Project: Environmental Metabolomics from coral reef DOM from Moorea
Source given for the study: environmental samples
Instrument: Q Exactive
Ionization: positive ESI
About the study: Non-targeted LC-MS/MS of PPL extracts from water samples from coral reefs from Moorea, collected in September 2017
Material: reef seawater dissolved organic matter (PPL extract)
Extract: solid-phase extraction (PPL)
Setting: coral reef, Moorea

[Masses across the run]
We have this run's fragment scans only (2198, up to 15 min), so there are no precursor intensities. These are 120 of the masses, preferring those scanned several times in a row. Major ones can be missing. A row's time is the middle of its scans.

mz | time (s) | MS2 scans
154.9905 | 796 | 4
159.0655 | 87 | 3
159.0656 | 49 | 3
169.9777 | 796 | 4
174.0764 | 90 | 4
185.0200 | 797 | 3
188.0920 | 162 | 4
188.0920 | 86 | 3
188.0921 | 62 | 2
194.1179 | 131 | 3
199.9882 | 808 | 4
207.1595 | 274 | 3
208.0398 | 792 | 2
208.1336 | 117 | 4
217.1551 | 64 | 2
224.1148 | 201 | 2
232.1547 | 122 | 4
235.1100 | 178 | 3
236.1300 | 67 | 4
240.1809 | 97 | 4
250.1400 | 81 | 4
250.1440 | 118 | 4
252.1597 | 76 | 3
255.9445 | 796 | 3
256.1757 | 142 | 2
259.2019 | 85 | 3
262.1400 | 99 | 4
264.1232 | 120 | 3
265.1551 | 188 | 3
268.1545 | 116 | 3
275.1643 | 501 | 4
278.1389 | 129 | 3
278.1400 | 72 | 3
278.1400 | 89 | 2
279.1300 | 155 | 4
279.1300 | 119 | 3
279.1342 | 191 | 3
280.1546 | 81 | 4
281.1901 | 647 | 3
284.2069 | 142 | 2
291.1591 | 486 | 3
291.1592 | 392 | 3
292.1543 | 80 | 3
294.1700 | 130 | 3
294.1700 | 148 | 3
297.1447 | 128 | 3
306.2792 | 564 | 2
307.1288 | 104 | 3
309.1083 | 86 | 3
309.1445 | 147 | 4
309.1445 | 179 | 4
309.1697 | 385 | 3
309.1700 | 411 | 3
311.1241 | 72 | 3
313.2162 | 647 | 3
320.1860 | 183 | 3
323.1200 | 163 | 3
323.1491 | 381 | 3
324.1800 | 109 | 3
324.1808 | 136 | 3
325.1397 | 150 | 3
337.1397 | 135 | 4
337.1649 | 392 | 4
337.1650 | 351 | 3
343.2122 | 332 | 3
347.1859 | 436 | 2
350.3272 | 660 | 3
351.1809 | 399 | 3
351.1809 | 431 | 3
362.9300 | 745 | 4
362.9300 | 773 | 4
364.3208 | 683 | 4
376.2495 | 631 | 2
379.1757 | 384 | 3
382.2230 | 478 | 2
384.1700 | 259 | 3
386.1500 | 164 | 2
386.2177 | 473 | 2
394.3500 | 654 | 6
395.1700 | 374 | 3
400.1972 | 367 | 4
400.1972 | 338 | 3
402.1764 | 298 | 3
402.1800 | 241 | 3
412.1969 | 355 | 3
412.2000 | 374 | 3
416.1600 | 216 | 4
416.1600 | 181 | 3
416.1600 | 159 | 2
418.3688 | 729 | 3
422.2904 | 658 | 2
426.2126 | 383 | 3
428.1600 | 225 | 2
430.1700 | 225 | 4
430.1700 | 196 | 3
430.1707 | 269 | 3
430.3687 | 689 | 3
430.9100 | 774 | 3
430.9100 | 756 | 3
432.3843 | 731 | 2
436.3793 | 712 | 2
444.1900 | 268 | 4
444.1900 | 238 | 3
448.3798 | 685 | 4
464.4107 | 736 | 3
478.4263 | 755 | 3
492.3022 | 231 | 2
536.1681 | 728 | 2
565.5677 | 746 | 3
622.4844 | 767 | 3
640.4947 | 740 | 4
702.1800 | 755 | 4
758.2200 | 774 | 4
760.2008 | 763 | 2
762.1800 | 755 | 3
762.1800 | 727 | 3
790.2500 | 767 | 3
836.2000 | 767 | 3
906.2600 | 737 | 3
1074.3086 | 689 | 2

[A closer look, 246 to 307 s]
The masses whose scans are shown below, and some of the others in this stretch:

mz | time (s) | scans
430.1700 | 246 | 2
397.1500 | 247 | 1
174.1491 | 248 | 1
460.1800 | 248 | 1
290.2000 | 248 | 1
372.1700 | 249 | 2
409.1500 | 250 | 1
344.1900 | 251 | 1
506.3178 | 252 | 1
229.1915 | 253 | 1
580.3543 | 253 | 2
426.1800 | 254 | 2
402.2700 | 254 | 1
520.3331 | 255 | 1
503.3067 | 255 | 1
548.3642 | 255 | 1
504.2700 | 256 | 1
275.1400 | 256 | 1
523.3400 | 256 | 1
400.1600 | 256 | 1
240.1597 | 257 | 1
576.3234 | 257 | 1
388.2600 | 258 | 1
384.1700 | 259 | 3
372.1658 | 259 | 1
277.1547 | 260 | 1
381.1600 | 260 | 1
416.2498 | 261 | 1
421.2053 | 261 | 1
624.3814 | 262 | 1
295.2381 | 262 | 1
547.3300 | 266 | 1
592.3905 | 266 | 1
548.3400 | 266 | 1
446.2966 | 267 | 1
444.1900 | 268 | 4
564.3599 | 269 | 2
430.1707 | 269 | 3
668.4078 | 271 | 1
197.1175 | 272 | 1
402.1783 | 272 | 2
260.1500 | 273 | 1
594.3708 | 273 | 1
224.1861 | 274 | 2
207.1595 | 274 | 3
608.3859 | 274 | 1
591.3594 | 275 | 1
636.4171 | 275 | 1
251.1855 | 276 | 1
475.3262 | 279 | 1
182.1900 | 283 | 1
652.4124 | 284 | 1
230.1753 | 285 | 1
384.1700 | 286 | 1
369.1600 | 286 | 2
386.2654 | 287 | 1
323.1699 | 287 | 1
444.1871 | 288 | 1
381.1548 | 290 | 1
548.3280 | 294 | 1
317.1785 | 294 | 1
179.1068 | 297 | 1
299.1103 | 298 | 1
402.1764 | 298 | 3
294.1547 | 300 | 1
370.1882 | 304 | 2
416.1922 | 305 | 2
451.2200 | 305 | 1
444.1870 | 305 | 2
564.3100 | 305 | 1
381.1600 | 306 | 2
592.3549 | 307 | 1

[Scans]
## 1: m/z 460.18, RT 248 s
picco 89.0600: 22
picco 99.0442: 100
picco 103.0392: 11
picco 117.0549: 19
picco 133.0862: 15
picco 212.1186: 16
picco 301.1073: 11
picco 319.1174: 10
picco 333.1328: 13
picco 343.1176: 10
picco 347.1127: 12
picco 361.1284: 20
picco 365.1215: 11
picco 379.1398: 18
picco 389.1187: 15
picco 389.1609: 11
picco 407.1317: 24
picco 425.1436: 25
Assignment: Low-mass fragments fit 133.0862 C6H13O3+, 117.0549 C5H9O3+, 103.0392 C4H7O3+, 99.0442 C5H7O2+, 89.0600 C4H9O2+. Commonly read as 133.0862 (polyethylene glycol unit), 89.0600 (polyethylene glycol unit), though other structures fit.

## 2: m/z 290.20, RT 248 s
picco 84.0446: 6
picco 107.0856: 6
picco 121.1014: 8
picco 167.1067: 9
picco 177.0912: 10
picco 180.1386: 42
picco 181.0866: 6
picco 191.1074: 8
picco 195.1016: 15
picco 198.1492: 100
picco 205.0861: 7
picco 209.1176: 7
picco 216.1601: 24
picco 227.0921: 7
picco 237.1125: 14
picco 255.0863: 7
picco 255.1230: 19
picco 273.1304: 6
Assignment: Low-mass fragments fit 84.0446 C4H6NO+.

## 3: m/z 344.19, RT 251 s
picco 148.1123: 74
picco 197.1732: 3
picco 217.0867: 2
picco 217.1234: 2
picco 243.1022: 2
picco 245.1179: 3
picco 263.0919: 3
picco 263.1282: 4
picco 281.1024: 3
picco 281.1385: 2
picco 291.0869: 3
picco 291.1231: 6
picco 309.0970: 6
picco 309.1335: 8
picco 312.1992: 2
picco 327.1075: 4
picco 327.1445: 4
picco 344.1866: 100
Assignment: Low-mass fragments fit 148.1123 C10H14N+.

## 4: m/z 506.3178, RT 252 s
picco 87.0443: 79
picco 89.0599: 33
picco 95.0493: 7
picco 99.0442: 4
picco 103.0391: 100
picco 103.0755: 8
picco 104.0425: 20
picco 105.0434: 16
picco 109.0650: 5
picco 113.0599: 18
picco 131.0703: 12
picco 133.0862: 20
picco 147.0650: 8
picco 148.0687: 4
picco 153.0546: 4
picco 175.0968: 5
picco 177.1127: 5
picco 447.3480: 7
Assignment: Low-mass fragments fit 133.0862 C6H13O3+, 131.0703 C6H11O3+, 113.0599 C6H9O2+, 103.0755 C5H11O2+, 103.0391 C4H7O3+, 95.0493 C6H7O+, 89.0599 C4H9O2+, 87.0443 C4H7O2+. Commonly read as 133.0862 (polyethylene glycol unit), 89.0599 (polyethylene glycol unit), though other structures fit.

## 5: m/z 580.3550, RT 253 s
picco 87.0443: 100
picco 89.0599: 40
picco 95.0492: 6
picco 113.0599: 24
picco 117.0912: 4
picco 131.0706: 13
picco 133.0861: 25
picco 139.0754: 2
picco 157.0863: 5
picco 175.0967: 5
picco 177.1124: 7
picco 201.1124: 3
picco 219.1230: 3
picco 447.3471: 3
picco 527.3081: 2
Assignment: Low-mass fragments fit 157.0863 C8H13O3+, 133.0861 C6H13O3+, 131.0706 C6H11O3+, 113.0599 C6H9O2+, 95.0492 C6H7O+, 89.0599 C4H9O2+, 87.0443 C4H7O2+. Commonly read as 133.0861 (polyethylene glycol unit), 89.0599 (polyethylene glycol unit), though other structures fit.

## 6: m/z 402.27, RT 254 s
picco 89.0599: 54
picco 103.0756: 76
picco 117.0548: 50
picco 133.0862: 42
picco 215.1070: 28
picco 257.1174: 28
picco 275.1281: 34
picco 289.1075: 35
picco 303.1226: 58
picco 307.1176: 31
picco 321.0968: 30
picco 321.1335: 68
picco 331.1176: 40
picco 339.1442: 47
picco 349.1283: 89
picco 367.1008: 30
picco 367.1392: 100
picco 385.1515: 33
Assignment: Low-mass fragments fit 133.0862 C6H13O3+, 117.0548 C5H9O3+, 103.0756 C5H11O2+, 89.0599 C4H9O2+. Commonly read as 133.0862 (polyethylene glycol unit), 89.0599 (polyethylene glycol unit), though other structures fit.

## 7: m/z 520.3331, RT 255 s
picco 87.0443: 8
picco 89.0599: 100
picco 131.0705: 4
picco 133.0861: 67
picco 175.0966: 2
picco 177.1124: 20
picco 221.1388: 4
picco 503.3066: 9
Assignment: C22H46O12, seen as [M+NH4]+. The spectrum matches undecaethylene glycol, OCCOCCOCCOCCOCCOCCOCCOCCOCCOCCOCCO (MSI level 2).
Annotated peaks: 87.0443: C4H7O2+; 89.0599: C4H9O2+ (piece *CCOCCO); 131.0705: C6H11O3+; 133.0861: C6H13O3+ (piece *CCOCCOCCO); 175.0966: C8H15O4+; 177.1124: C8H17O4+ (piece *CCOCCOCCOCCO); 221.1388: C10H21O5+ (piece *CCOCCOCCOCCOCCO); 503.3066: C22H47O12+ (loss of NH3)

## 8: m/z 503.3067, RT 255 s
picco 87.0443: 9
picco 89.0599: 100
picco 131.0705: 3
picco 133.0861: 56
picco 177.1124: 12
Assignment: Comes out with scan 7, and the two masses fit one molecule, C22H46O12, as [M+NH4]+ there and [M+H]+ here. Level 2: undecaethylene glycol | C22H46O12 | [M+H]+ | OCCOCCOCCOCCOCCOCCOCCOCCOCCOCCOCCO. (Organooxygen compounds).
Annotated peaks: 87.0443: C4H7O2+; 89.0599: C4H9O2+ (piece *CCOCCO); 131.0705: C6H11O3+; 133.0861: C6H13O3+ (piece *CCOCCOCCO); 177.1124: C8H17O4+ (piece *CCOCCOCCOCCO)

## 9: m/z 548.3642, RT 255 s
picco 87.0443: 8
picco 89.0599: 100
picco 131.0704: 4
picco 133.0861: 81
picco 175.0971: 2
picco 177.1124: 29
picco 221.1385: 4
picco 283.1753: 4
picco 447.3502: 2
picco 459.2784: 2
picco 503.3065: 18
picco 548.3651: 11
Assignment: Low-mass fragments fit 133.0861 C6H13O3+, 89.0599 C4H9O2+, 87.0443 C4H7O2+. Commonly read as 133.0861 (polyethylene glycol unit), 89.0599 (polyethylene glycol unit), though other structures fit.

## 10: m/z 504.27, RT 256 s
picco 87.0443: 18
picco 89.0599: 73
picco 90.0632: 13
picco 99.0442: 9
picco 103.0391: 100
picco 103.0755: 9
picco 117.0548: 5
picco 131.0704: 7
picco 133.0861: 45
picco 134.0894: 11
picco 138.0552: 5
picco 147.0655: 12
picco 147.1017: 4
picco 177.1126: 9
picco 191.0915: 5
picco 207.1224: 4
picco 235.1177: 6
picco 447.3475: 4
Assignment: Low-mass fragments fit 147.0655 C6H11O4+, 133.0861 C6H13O3+, 131.0704 C6H11O3+, 117.0548 C5H9O3+, 103.0755 C5H11O2+, 103.0391 C4H7O3+, 99.0442 C5H7O2+, 89.0599 C4H9O2+, 87.0443 C4H7O2+. Commonly read as 133.0861 (polyethylene glycol unit), 89.0599 (polyethylene glycol unit), though other structures fit.

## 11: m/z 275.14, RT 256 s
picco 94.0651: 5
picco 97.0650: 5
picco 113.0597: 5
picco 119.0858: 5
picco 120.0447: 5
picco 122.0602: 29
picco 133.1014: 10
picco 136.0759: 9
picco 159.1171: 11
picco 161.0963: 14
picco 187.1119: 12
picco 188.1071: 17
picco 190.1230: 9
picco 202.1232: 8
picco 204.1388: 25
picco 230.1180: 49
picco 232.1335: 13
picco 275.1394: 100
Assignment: Low-mass fragments fit 159.1171 C12H15+, 136.0759 C8H10NO+, 133.1014 C10H13+, 122.0602 C7H8NO+, 119.0858 C9H11+, 113.0597 C6H9O2+, 97.0650 C6H9O+, 94.0651 C6H8N+. Commonly read as 136.0759 (tyrosine immonium), though other structures fit.

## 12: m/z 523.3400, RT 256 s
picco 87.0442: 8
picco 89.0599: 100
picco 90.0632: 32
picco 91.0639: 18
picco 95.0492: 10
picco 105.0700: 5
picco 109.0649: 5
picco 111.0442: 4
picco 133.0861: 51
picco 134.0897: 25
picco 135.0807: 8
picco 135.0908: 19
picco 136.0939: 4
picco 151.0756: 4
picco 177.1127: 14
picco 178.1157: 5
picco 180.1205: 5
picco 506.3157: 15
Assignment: Low-mass fragments fit 135.0807 C9H11O+, 133.0861 C6H13O3+, 109.0649 C7H9O+, 95.0492 C6H7O+, 89.0599 C4H9O2+, 87.0442 C4H7O2+. Commonly read as 133.0861 (polyethylene glycol unit), 89.0599 (polyethylene glycol unit), though other structures fit.

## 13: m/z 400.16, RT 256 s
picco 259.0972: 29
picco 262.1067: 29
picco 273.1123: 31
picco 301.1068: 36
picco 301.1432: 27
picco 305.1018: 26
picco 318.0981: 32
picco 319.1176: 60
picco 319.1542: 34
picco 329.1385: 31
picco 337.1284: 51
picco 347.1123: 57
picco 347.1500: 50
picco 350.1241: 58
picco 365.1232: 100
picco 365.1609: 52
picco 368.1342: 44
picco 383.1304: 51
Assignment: Unassigned.

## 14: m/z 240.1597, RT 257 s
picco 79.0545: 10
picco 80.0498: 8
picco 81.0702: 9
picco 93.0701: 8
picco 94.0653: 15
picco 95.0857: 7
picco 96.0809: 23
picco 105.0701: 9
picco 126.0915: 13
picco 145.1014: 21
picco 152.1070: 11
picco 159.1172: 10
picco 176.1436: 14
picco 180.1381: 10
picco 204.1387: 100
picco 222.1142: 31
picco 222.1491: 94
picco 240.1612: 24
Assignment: Low-mass fragments fit 152.1070 C9H14NO+, 126.0915 C7H12NO+, 105.0701 C8H9+, 96.0809 C6H10N+, 95.0857 C7H11+, 94.0653 C6H8N+, 93.0701 C7H9+, 81.0702 C6H9+, 80.0498 C5H6N+, 79.0545 C6H7+.

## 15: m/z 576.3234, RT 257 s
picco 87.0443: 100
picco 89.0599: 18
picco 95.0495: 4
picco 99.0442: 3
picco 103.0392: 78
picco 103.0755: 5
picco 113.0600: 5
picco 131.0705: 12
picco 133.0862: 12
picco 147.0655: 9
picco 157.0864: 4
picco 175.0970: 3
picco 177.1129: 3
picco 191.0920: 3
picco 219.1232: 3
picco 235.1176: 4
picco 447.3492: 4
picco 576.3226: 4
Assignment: Low-mass fragments fit 147.0655 C6H11O4+, 133.0862 C6H13O3+, 131.0705 C6H11O3+, 113.0600 C6H9O2+, 103.0755 C5H11O2+, 103.0392 C4H7O3+, 89.0599 C4H9O2+, 87.0443 C4H7O2+. Commonly read as 89.0599 (polyethylene glycol unit), though other structures fit.

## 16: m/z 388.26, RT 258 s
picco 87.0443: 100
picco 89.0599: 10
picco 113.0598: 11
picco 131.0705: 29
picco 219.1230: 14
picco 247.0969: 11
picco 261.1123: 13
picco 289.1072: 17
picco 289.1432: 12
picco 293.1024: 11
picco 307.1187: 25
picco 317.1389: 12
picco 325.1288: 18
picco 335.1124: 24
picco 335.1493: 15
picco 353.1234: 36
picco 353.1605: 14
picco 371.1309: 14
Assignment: Low-mass fragments fit 131.0705 C6H11O3+, 113.0598 C6H9O2+, 89.0599 C4H9O2+, 87.0443 C4H7O2+.

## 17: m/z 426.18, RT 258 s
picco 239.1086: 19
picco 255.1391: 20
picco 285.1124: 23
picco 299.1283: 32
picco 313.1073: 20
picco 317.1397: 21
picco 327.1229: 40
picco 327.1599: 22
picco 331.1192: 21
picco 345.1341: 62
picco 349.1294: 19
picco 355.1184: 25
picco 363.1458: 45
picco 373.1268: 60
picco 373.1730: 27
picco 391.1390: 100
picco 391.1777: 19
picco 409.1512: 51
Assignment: Unassigned.

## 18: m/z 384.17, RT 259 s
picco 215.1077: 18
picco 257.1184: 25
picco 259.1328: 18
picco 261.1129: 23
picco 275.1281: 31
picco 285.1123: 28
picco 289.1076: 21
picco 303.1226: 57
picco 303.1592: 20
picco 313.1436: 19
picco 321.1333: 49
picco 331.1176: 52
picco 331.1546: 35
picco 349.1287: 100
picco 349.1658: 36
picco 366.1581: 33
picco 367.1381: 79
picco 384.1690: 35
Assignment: Reads as metal adduct ion. Confidence 0.78.

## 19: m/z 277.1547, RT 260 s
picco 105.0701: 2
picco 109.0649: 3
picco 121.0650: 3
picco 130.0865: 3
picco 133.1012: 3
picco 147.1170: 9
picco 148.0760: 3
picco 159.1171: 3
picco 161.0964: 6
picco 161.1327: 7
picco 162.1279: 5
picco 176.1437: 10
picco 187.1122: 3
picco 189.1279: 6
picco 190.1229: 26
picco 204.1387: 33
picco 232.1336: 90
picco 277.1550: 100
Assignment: Low-mass fragments fit 162.1279 C11H16N+, 161.1327 C12H17+, 147.1170 C11H15+.

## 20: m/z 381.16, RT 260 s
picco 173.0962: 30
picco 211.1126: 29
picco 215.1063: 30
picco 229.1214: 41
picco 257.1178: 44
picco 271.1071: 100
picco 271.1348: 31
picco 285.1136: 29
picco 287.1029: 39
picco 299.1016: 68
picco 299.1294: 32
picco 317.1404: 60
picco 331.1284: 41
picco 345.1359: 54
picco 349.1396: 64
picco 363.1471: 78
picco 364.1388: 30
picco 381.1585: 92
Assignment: No annotation.

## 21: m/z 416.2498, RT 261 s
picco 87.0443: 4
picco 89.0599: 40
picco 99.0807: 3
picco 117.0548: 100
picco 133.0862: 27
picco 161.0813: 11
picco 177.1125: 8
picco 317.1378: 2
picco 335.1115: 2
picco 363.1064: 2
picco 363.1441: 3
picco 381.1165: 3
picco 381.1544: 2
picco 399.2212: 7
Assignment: Low-mass fragments fit 161.0813 C7H13O4+, 133.0862 C6H13O3+, 117.0548 C5H9O3+, 89.0599 C4H9O2+. Commonly read as 133.0862 (polyethylene glycol unit), 89.0599 (polyethylene glycol unit), though other structures fit.

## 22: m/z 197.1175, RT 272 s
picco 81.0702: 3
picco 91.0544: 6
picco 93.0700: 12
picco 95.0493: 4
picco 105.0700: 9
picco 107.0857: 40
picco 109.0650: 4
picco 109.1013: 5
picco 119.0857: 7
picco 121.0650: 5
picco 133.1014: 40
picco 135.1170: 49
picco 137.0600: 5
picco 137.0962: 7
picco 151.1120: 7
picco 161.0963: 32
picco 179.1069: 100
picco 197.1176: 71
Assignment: Loliolide, C11H16O3, [M+H]+, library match (level 2). SMILES CC1(C)CC(O)CC2(C)OC(=O)C=C12.
Annotated peaks: 81.0702: C6H9+; 91.0544: C7H7+; 93.0700: C7H9+; 95.0493: C6H7O+; 105.0700: C8H9+ (loss of C3H8O3); 107.0857: C8H11+ (loss of C3H6O3); 109.0650: C7H9O+ (loss of C4H8O2); 109.1013: C8H13+ (loss of C3H4O3); 119.0857: C9H11+ (loss of C2H6O3); 121.0650: C8H9O+ (loss of C3H8O2); 133.1014: C10H13+ (loss of CH2O2 + H2O); 135.1170: C10H15+ (loss of CH2O3); 137.0600: C8H9O2+ (loss of C3H8O); 137.0962: C9H13O+ (loss of C2H4O2); 151.1120: C10H15O+ (loss of CH2O2); 161.0963: C11H13O+ (loss of 2 H2O); 179.1069: C11H15O2+ (loss of H2O); 197.1176: C11H17O3+ precursor

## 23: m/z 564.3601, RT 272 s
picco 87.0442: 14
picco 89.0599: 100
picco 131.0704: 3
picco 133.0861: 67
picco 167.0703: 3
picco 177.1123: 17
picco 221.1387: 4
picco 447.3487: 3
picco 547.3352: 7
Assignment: [M+NH4]+ of C24H50O13. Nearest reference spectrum dodecaethylene glycol, OCCOCCOCCOCCOCCOCCOCCOCCOCCOCCOCCOCCO; the fit is partial, so an isomer is as likely. Class: Organic oxygen compounds / Organooxygen compounds.
Annotated peaks: 87.0442: C4H7O2+; 89.0599: C4H9O2+; 131.0704: C6H11O3+; 133.0861: C6H13O3+; 177.1123: C8H17O4+; 221.1387: C10H21O5+; 547.3352: C24H51O13+ (loss of NH3)

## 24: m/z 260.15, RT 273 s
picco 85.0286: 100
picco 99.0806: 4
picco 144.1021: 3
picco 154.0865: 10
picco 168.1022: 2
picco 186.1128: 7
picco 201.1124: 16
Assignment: Level 3: CAR 5:1;O | C12H21NO5 | [M+H]+.
Annotated peaks: 85.0286: C4H5O2+; 99.0806: C6H11O+; 154.0865: C8H12NO2+; 186.1128: C9H16NO3+ (loss of C3H6O2); 201.1124: C10H17O4+ (loss of C2H5NO)

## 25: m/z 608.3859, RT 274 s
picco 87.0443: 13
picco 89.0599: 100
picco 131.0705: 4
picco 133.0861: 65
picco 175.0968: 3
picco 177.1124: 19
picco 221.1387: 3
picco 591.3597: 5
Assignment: [M+NH4]+ of C26H54O14. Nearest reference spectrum HO-PEG13-OH, OCCOCCOCCOCCOCCOCCOCCOCCOCCOCCOCCOCCOCCO; the fit is partial, so an isomer is as likely.
Annotated peaks: 87.0443: C4H7O2+; 89.0599: C4H9O2+; 133.0861: C6H13O3+; 177.1124: C8H17O4+; 221.1387: C10H21O5+

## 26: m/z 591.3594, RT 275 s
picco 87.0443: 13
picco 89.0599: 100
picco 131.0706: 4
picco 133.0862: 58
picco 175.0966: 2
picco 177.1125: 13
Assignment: Comes out with scan 25, and together they fit one molecule, C26H54O14, as [M+NH4]+ there and [M+H]+ here. HO-PEG13-OH, C26H54O14, [M+H]+, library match (level 2). SMILES C(COCCOCCOCCOCCOCCOCCOCCO)OCCOCCOCCOCCOCCO.
Annotated peaks: 87.0443: C4H7O2+; 89.0599: C4H9O2+ (piece *CCOCCO); 131.0706: C6H11O3+; 133.0862: C6H13O3+ (piece *CCOCCOCCO); 175.0966: C8H15O4+; 177.1125: C8H17O4+ (piece *CCOCCOCCOCCO)

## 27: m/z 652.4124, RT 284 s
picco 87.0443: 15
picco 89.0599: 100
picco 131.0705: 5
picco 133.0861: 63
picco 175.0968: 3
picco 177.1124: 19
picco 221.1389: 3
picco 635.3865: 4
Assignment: Tentative: HO-PEG14-OH (C28H58O15, [M+NH4]+), OCCOCCOCCOCCOCCOCCOCCOCCOCCOCCOCCOCCOCCOCCO, or a close isomer.
Annotated peaks: 87.0443: C4H7O2+; 89.0599: C4H9O2+; 131.0705: C6H11O3+; 133.0861: C6H13O3+; 175.0968: C8H15O4+; 177.1124: C8H17O4+; 221.1389: C10H21O5+; 635.3865: C28H59O15+ (loss of NH3)

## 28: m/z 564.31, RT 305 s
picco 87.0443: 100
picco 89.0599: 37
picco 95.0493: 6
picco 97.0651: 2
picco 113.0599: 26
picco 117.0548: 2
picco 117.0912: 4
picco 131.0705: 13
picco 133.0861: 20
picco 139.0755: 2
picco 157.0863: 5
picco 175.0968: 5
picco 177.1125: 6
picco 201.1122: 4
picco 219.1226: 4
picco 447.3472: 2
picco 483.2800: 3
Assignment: Low-mass fragments fit 157.0863 C8H13O3+, 133.0861 C6H13O3+, 131.0705 C6H11O3+, 113.0599 C6H9O2+, 95.0493 C6H7O+, 89.0599 C4H9O2+, 87.0443 C4H7O2+. Commonly read as 133.0861 (polyethylene glycol unit), 89.0599 (polyethylene glycol unit), though other structures fit.

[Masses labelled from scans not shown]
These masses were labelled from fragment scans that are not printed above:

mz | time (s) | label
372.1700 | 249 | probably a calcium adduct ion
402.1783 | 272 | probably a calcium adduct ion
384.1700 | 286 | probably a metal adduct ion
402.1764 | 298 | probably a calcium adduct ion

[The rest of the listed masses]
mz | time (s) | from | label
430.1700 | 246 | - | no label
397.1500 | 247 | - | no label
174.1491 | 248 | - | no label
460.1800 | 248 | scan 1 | no label
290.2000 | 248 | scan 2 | no label
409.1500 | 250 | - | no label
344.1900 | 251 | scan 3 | no label
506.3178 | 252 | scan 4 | no label
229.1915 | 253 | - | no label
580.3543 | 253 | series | likely an ethoxylated polymer, in a series 44.026 Da apart in neutral mass
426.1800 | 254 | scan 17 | no label
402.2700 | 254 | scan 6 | no label
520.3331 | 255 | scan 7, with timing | probably [M+NH4]+ of the molecule that gives 503.3067 (putatively undecaethylene glycol), usually a lab contaminant
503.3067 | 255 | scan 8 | putatively undecaethylene glycol, C22H46O12 [M+H]+, usually a lab contaminant
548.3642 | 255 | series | likely an ethoxylated polymer, in a series 44.026 Da apart in neutral mass
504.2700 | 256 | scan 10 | no label
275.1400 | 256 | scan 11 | no label
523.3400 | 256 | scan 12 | no label
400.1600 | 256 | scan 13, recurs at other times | no label (perhaps background, or a peak's tail)
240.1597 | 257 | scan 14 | no label
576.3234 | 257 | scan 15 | no label
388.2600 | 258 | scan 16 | no label
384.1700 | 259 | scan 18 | probably a metal adduct ion
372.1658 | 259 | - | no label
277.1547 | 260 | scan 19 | no label
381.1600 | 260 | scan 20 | no label
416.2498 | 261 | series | likely an ethoxylated polymer, in a series 44.026 Da apart in neutral mass
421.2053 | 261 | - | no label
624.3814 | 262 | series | likely an ethoxylated polymer, in a series 44.026 Da apart in neutral mass
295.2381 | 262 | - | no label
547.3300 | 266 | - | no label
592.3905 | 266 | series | likely an ethoxylated polymer, in a series 44.026 Da apart in neutral mass
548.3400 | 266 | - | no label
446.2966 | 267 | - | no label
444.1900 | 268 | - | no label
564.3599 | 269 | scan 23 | tentatively dodecaethylene glycol or an isomer, C24H50O13 [M+NH4]+, usually a lab contaminant
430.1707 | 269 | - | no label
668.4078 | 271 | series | likely an ethoxylated polymer, in a series 44.026 Da apart in neutral mass
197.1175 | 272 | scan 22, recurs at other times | putatively Loliolide, C11H16O3 [M+H]+ (perhaps background, or a peak's tail)
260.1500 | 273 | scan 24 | CAR 5:1;O, C12H21NO5 [M+H]+
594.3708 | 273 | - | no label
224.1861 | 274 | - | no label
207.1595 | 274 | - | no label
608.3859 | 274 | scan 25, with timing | probably [M+NH4]+ of the molecule that gives 591.3594 (putatively HO-PEG13-OH), usually a lab contaminant
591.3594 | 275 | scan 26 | putatively HO-PEG13-OH, C26H54O14 [M+H]+, usually a lab contaminant
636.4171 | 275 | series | likely an ethoxylated polymer, in a series 44.026 Da apart in neutral mass
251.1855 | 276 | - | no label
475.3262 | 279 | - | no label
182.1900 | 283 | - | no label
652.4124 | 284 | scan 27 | tentatively HO-PEG14-OH or an isomer, C28H58O15 [M+NH4]+, usually a lab contaminant
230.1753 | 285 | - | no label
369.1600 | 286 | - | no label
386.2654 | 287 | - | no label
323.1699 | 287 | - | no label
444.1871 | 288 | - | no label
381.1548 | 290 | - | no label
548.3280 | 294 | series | likely an ethoxylated polymer, in a series 44.026 Da apart in neutral mass
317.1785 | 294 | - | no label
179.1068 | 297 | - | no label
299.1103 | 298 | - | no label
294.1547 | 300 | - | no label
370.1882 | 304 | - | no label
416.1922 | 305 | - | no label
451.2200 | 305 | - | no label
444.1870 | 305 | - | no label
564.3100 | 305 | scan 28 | no label
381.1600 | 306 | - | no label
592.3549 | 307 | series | likely an ethoxylated polymer, in a series 44.026 Da apart in neutral mass

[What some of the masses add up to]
- At 255 s, 2 masses probably come from one molecule, putatively undecaethylene glycol (C22H46O12), usually a lab contaminant: 503.3067 [M+H]+ and 520.3331 [M+NH4]+.
- At 275 s, 2 masses probably come from one molecule, putatively HO-PEG13-OH (C26H54O14), usually a lab contaminant: 591.3594 [M+H]+ and 608.3859 [M+NH4]+.